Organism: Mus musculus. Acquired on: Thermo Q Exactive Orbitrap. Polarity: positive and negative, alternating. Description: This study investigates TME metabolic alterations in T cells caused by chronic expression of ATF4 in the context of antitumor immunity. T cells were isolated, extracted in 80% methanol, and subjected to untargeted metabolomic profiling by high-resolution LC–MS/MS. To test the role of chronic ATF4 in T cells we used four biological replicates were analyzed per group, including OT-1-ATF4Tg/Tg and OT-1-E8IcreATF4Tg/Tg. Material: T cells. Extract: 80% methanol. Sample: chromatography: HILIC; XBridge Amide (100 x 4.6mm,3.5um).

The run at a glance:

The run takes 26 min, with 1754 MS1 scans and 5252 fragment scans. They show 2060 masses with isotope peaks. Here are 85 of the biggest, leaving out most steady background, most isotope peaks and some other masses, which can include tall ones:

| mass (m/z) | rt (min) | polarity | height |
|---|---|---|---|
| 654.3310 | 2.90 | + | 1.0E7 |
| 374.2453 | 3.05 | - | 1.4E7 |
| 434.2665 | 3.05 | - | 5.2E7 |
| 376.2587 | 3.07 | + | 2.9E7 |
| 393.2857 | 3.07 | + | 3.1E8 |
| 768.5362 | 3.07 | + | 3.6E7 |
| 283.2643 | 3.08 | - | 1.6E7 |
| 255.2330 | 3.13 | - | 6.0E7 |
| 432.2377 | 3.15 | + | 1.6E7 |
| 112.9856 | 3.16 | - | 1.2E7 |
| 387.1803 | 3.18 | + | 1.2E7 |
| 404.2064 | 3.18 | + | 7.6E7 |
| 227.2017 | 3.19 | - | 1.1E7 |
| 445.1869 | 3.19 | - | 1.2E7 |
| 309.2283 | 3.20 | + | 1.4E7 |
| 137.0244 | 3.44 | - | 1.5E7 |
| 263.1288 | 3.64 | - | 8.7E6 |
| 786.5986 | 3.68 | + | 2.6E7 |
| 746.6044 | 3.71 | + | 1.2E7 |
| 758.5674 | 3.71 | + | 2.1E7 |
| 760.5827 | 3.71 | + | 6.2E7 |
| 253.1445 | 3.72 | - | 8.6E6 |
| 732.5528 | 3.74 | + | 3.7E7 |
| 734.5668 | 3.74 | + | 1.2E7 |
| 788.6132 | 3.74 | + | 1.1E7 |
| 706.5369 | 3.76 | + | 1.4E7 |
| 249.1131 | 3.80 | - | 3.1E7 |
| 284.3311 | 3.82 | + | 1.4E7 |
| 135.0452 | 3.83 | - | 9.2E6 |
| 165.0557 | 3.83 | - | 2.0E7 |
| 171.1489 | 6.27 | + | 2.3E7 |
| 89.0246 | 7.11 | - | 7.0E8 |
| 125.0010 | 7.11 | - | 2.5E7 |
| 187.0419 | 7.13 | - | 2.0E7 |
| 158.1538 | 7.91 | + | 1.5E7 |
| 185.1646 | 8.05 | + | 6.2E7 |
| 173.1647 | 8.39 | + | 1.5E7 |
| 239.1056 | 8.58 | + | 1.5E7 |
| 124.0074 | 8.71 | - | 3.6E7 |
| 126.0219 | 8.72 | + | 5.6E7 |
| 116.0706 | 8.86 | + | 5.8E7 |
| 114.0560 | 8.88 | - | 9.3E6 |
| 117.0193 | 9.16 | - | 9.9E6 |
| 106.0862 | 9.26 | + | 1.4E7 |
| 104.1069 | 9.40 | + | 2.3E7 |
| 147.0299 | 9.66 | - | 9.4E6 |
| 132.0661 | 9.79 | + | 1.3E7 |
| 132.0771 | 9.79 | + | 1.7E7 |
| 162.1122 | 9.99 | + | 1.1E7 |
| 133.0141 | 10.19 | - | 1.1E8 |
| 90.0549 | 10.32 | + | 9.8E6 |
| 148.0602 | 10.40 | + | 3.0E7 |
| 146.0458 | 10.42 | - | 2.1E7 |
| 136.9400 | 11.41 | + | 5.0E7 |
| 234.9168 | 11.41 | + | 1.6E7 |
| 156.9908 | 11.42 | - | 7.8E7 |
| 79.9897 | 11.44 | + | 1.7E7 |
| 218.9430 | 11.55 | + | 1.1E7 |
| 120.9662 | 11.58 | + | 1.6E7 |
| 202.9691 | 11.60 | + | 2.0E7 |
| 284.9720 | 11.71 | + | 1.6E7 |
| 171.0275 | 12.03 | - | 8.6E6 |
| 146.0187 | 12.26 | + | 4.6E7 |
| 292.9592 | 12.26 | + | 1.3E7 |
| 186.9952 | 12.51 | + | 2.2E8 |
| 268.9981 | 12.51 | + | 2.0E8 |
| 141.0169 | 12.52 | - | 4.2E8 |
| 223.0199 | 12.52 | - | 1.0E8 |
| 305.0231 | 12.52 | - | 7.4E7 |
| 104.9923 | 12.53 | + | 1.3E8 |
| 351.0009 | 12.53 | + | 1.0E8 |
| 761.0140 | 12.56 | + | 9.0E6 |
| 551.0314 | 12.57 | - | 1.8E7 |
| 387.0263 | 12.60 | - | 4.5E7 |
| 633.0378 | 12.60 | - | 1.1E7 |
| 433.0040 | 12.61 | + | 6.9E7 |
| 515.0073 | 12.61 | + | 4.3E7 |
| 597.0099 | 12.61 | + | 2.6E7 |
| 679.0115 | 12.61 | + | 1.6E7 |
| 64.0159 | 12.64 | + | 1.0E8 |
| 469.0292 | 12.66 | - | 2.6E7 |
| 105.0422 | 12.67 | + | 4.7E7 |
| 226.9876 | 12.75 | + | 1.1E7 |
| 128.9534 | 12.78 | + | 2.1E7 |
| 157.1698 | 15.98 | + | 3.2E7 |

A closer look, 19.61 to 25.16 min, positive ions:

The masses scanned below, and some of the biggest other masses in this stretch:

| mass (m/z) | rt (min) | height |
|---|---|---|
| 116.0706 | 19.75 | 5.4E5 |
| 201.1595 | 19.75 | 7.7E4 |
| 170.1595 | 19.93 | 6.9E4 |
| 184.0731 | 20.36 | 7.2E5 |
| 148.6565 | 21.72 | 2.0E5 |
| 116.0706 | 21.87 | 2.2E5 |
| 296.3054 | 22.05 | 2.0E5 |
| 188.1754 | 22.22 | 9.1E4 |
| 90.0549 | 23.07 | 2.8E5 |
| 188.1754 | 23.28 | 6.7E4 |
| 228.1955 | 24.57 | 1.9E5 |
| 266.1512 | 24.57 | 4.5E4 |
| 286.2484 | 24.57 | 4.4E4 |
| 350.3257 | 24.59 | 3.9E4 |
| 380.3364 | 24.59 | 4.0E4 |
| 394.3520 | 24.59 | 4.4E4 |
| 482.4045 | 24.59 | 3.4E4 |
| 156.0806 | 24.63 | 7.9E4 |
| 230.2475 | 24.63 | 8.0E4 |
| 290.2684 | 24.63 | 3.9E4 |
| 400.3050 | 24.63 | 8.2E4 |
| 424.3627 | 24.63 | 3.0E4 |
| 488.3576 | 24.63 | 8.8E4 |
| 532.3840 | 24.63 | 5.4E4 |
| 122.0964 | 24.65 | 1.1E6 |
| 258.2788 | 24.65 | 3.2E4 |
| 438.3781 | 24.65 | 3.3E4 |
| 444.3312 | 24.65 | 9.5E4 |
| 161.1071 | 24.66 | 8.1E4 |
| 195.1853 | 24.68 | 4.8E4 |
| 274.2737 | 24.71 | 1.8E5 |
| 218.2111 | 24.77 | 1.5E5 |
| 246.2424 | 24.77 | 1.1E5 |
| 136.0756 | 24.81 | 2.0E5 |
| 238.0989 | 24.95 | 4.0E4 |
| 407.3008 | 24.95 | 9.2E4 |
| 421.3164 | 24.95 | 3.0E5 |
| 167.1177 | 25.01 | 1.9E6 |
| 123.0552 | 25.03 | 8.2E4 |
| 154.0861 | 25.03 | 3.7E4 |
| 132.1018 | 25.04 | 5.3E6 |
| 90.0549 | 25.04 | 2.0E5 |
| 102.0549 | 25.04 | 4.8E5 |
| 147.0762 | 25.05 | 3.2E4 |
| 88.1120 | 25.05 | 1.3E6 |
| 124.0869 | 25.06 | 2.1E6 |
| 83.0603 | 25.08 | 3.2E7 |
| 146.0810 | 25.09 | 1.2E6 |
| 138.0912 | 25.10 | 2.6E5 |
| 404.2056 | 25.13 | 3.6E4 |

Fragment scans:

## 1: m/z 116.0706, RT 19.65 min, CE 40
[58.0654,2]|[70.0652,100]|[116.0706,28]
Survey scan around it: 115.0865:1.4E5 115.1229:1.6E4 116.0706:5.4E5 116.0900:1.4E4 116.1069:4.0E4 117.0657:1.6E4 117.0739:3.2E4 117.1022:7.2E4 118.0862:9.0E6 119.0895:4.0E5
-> Ion C5H10NO2+, likely [M+H]+ of C5H9NO2; structure open. Likely class: Carboxylic acids and derivatives.
Peak assignments: 116.0706 precursor; 70.0652 C4H8N+ (loss of CH2O2)
Possible structures for C5H9NO2 [M+H]+ (probability): Proline, O=C(O)C1CCCN1: 0.36; other: 0.64

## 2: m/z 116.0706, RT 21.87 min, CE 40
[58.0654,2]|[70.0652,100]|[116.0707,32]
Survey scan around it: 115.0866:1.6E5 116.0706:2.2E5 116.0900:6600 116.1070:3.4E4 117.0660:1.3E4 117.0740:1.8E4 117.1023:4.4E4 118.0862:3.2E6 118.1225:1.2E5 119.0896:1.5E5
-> Ion C5H10NO2+, likely [M+H]+ of C5H9NO2; structure open. Likely class: Carboxylic acids and derivatives.
Peak assignments: 116.0707 precursor; 70.0652 C4H8N+ (loss of CH2O2)
Possible structures for C5H9NO2 [M+H]+ (probability): Proline, O=C(O)C1CCCN1: 0.36; other: 0.64

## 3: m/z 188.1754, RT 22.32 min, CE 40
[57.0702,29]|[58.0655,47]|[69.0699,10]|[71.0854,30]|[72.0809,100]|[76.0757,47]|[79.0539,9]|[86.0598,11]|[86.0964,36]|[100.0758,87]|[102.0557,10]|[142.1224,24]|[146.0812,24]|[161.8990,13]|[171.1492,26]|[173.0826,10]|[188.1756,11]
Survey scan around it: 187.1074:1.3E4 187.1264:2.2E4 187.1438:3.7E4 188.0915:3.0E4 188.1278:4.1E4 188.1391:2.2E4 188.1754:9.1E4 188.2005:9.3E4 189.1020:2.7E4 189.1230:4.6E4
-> Likely N1-Acetylspermidine, CC(=O)NCCCNCCCCN or a close isomer (C9H21N3O, [M+H]+). Likely class: Carboximidic acids and derivatives. The spectrum may be mixed.
Peak assignments: 188.1756 precursor; 171.1492 C9H19N2O+ (loss of NH3); 142.1224 C8H16NO+ (loss of CH6N2); 100.0758 C5H10NO+ (loss of C4H12N2); 86.0964 C5H12N+; 86.0598 C4H8NO+; 79.0539 C6H7+; 76.0757 C3H10NO+; 72.0809 C4H10N+; 71.0854 C5H11+; 69.0699 C5H9+; 58.0655 C3H8N+; 57.0702 C4H9+
Possible structures for C9H21N3O [M+H]+ (probability): N1-Acetylspermidine, CC(=O)NCCCNCCCCN: 0.47; N8-Acetylspermidine, CC(=O)NCCCCNCCCN: 0.03; other: 0.50

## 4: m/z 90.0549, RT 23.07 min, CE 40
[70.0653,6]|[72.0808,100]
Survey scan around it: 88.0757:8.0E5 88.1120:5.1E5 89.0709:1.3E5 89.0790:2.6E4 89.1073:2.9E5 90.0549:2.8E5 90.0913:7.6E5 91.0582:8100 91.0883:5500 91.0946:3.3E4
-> Ion formula C3H8NO2+; adduct and structure open. Some main peaks are unassigned, so the spectrum may be mixed. The spectrum may be mixed.

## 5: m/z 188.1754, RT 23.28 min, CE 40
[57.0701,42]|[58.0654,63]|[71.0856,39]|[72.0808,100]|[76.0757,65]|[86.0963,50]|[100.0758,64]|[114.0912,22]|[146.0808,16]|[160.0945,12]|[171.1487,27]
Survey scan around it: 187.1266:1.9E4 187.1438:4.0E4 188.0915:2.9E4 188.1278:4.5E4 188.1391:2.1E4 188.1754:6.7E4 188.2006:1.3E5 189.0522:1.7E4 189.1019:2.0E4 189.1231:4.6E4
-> Likely N1-Acetylspermidine, CC(=O)NCCCNCCCCN or a close isomer (C9H21N3O, [M+H]+). The spectrum may be mixed.
Peak assignments: 171.1487 C9H19N2O+ (loss of NH3); 114.0912 C6H12NO+ (loss of C3H10N2); 100.0758 C5H10NO+ (loss of C4H12N2); 86.0963 C5H12N+; 76.0757 C3H10NO+; 72.0808 C4H10N+; 71.0856 C5H11+; 58.0654 C3H8N+; 57.0701 C4H9+
Possible structures for C9H21N3O [M+H]+ (probability): N1-Acetylspermidine, CC(=O)NCCCNCCCCN: 0.48; N8-Acetylspermidine, CC(=O)NCCCCNCCCN: 0.03; other: 0.49

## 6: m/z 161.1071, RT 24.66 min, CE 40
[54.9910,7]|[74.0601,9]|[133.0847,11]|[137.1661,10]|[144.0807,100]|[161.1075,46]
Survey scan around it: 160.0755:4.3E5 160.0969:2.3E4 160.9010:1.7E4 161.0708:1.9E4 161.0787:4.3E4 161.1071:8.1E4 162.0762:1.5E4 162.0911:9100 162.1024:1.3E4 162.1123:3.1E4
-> Precursor loses NH3 to 144.0807. By mass alone: 144.0807 C10H10N+. The spectrum may be mixed.

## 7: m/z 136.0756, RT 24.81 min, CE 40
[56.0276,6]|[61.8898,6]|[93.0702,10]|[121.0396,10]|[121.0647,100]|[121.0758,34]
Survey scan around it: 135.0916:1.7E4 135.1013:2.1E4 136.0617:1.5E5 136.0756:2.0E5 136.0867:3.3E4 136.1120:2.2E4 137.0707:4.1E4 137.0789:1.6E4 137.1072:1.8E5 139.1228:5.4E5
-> Best ion formula, uncertain: C8H10NO+. The spectrum may be mixed.

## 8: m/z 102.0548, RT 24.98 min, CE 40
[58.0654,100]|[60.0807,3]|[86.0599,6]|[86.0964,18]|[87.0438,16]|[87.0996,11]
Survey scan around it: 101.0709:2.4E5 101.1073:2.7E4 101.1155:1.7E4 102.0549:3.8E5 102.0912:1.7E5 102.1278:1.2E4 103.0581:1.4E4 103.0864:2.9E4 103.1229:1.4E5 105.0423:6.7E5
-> Ion C4H8NO2+, likely [M+H]+ of C4H7NO2; structure open. A better scan would help confirm this.
Peak assignments: 58.0654 C3H8N+ (loss of CO2)
Possible structures for C4H7NO2 [M+H]+ (probability): ethanimidoyl acetate, CC(=N)OC(C)=O: 0.11; Diacetamide, CC(=O)NC(C)=O: 0.03; other: 0.86

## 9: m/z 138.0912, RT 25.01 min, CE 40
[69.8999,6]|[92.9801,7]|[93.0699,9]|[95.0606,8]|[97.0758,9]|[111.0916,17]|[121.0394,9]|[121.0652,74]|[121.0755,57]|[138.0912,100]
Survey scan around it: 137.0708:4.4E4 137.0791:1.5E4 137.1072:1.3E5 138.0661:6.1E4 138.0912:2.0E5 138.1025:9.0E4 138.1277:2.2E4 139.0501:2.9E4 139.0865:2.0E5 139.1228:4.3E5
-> Ion formula C8H12NO+; adduct and structure open.

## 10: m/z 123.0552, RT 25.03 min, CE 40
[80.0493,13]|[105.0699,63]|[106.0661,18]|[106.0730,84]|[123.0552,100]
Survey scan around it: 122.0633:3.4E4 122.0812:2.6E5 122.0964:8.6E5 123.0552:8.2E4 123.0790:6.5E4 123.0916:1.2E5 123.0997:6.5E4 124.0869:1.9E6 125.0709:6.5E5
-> Best ion formula, uncertain: C6H7N2O+. The spectrum may be mixed.

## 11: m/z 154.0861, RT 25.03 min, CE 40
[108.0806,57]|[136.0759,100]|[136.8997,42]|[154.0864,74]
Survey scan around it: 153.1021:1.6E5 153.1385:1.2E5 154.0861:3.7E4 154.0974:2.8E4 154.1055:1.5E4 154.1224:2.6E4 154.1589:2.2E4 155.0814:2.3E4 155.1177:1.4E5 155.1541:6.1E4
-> Ion C8H12NO2+, likely [M+H]+ of C8H11NO2; structure open. The spectrum may be mixed.
Peak assignments: 154.0864 precursor; 136.0759 C8H10NO+ (loss of H2O); 108.0806 C7H10N+ (loss of CH2O2)
Possible structures for C8H11NO2 [M+H]+ (probability): 4-Deoxypyridoxine, Cc1ncc(CO)c(C)c1O: 0.41; other: 0.59

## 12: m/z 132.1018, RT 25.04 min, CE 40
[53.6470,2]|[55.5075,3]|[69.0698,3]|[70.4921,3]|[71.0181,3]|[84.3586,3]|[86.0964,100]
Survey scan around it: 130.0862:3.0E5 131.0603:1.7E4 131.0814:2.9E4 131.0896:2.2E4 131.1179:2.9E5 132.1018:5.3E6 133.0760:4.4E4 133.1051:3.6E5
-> Ion C6H14NO2+, likely [M+H]+ of C6H13NO2; structure open. Likely class: Carboxylic acids and derivatives.
Peak assignments: 86.0964 C5H12N+ (loss of CH2O2)
Possible structures for C6H13NO2 [M+H]+ (probability): Leucine, CC(C)CC(N)C(=O)O: 0.36; Isoleucine, CCC(C)C(N)C(=O)O: 0.09; Norleucine, CCCCC(N)C(=O)O: 0.03; other: 0.52

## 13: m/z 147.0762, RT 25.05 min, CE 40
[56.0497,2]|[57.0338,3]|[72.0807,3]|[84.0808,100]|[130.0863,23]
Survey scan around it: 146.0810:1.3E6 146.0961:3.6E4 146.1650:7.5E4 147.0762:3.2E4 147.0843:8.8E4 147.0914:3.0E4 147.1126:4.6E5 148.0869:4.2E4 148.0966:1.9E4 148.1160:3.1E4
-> Ion formula C5H11N2O3+; adduct and structure open. The spectrum may be mixed.

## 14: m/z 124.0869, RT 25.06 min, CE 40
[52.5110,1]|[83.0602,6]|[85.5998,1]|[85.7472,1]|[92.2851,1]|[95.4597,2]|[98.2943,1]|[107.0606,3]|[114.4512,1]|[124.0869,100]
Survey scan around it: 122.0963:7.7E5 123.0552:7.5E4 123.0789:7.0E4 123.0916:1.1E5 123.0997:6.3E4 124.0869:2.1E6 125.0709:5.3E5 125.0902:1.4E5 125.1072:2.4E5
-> Ion formula C6H10N3+; adduct and structure open. A better scan would help confirm this.
Peak assignments: 124.0869 precursor; 107.0606 C6H7N2+ (loss of NH3); 83.0602 C4H7N2+ (loss of C2H3N)

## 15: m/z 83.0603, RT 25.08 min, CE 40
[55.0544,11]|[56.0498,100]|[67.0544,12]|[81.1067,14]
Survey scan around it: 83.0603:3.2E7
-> Ion C4H7N2+, likely [M+H]+ of C4H6N2; structure open. A better scan would help confirm this.
Peak assignments: 56.0498 C3H6N+ (loss of HCN)
Possible structures for C4H6N2 [M+H]+ (probability): Fomepizole, Cc1cn[nH]c1: 0.31; 1-Methylimidazole, Cn1ccnc1: 0.06; 2-Methylimidazole, Cc1ncc[nH]1: 0.04; other: 0.59

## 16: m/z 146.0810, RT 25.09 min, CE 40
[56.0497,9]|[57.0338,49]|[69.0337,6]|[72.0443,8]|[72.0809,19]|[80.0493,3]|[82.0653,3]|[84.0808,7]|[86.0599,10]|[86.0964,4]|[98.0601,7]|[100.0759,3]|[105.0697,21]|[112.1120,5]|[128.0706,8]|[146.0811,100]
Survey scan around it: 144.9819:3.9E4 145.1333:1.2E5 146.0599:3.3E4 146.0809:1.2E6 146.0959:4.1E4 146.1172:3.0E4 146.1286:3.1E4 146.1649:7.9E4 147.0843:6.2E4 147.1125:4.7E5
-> Ion C6H12NO3+, likely [M+H]+ of C6H11NO3; structure open.
Peak assignments: 146.0811 precursor; 128.0706 C6H10NO2+ (loss of H2O); 100.0759 C5H10NO+ (loss of CH2O2); 98.0601 C5H8NO+ (loss of CH4O2); 86.0599 C4H8NO+ (loss of C2H4O2); 84.0808 C5H10N+ (loss of CH2O3); 82.0653 C5H8N+ (loss of CH2O2 + H2O); 80.0493 C5H6N+; 72.0809 C4H10N+ (loss of C2H2O3); 72.0443 C3H6NO+ (loss of C3H6O2); 69.0337 C4H5O+ (loss of C2H7NO2); 57.0338 C3H5O+ (loss of C3H7NO2); 56.0497 C3H6N+ (loss of C3H6O3)

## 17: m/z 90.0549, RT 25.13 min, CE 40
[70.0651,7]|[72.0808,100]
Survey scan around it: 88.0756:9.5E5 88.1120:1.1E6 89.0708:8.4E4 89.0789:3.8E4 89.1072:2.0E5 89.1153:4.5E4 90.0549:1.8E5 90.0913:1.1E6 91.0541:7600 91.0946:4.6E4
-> Ion formula C3H8NO2+; adduct and structure open. Some main peaks are unassigned, so the spectrum may be mixed. The spectrum may be mixed.

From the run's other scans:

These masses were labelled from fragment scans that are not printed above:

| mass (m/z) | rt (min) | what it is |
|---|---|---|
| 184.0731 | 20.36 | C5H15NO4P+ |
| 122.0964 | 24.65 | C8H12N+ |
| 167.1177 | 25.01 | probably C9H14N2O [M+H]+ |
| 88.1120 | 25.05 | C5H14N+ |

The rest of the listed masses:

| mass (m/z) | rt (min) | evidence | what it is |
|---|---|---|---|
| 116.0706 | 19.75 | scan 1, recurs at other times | probably C5H9NO2 [M+H]+ (perhaps background, or a peak's tail) |
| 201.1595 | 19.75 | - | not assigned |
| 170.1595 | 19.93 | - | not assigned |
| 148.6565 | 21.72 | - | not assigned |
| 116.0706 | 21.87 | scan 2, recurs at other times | probably C5H9NO2 [M+H]+ (perhaps background, or a peak's tail) |
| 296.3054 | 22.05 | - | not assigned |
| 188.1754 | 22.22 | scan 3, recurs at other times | likely N1-Acetylspermidine or an isomer, C9H21N3O [M+H]+ (the spectrum may be mixed) (perhaps background, or a peak's tail) |
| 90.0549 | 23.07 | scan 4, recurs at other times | probably C3H8NO2+ (the spectrum may be mixed) (perhaps background, or a peak's tail) |
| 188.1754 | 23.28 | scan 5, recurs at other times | likely N1-Acetylspermidine or an isomer, C9H21N3O [M+H]+ (the spectrum may be mixed) (perhaps background, or a peak's tail) |
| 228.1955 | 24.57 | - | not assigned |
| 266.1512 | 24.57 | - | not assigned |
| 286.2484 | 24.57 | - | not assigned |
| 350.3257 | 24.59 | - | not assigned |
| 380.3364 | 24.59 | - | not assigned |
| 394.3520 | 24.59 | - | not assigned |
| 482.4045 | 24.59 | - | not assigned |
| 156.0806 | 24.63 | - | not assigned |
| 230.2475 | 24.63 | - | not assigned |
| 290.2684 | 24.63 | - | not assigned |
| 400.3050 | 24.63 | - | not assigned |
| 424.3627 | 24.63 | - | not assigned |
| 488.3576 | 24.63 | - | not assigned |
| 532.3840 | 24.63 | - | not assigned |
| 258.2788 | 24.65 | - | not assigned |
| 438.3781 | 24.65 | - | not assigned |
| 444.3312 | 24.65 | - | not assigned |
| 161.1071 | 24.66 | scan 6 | not assigned |
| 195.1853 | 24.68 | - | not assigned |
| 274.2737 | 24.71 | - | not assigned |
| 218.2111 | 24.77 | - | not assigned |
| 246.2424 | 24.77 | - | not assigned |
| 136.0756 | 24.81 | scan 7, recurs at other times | tentatively C8H10NO+ (the spectrum may be mixed) (perhaps background, or a peak's tail) |
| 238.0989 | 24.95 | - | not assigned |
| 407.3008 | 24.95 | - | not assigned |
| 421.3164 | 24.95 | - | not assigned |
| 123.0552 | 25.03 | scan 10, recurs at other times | tentatively C6H7N2O+ (the spectrum may be mixed) (perhaps background, or a peak's tail) |
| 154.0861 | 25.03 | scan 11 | probably C8H11NO2 [M+H]+ (the spectrum may be mixed) |
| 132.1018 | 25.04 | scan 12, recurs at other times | probably C6H13NO2 [M+H]+ (perhaps background, or a peak's tail) |
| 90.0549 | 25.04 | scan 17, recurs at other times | probably C3H8NO2+ (the spectrum may be mixed) (perhaps background, or a peak's tail) |
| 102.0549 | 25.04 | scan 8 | probably C4H7NO2 [M+H]+ |
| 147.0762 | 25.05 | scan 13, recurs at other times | probably C5H11N2O3+ (the spectrum may be mixed) (perhaps background, or a peak's tail) |
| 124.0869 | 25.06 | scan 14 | probably C6H10N3+ |
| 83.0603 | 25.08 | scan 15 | probably C4H6N2 [M+H]+ |
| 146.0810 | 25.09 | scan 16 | probably C6H11NO3 [M+H]+ |
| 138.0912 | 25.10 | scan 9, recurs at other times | probably C8H12NO+ (perhaps background, or a peak's tail) |
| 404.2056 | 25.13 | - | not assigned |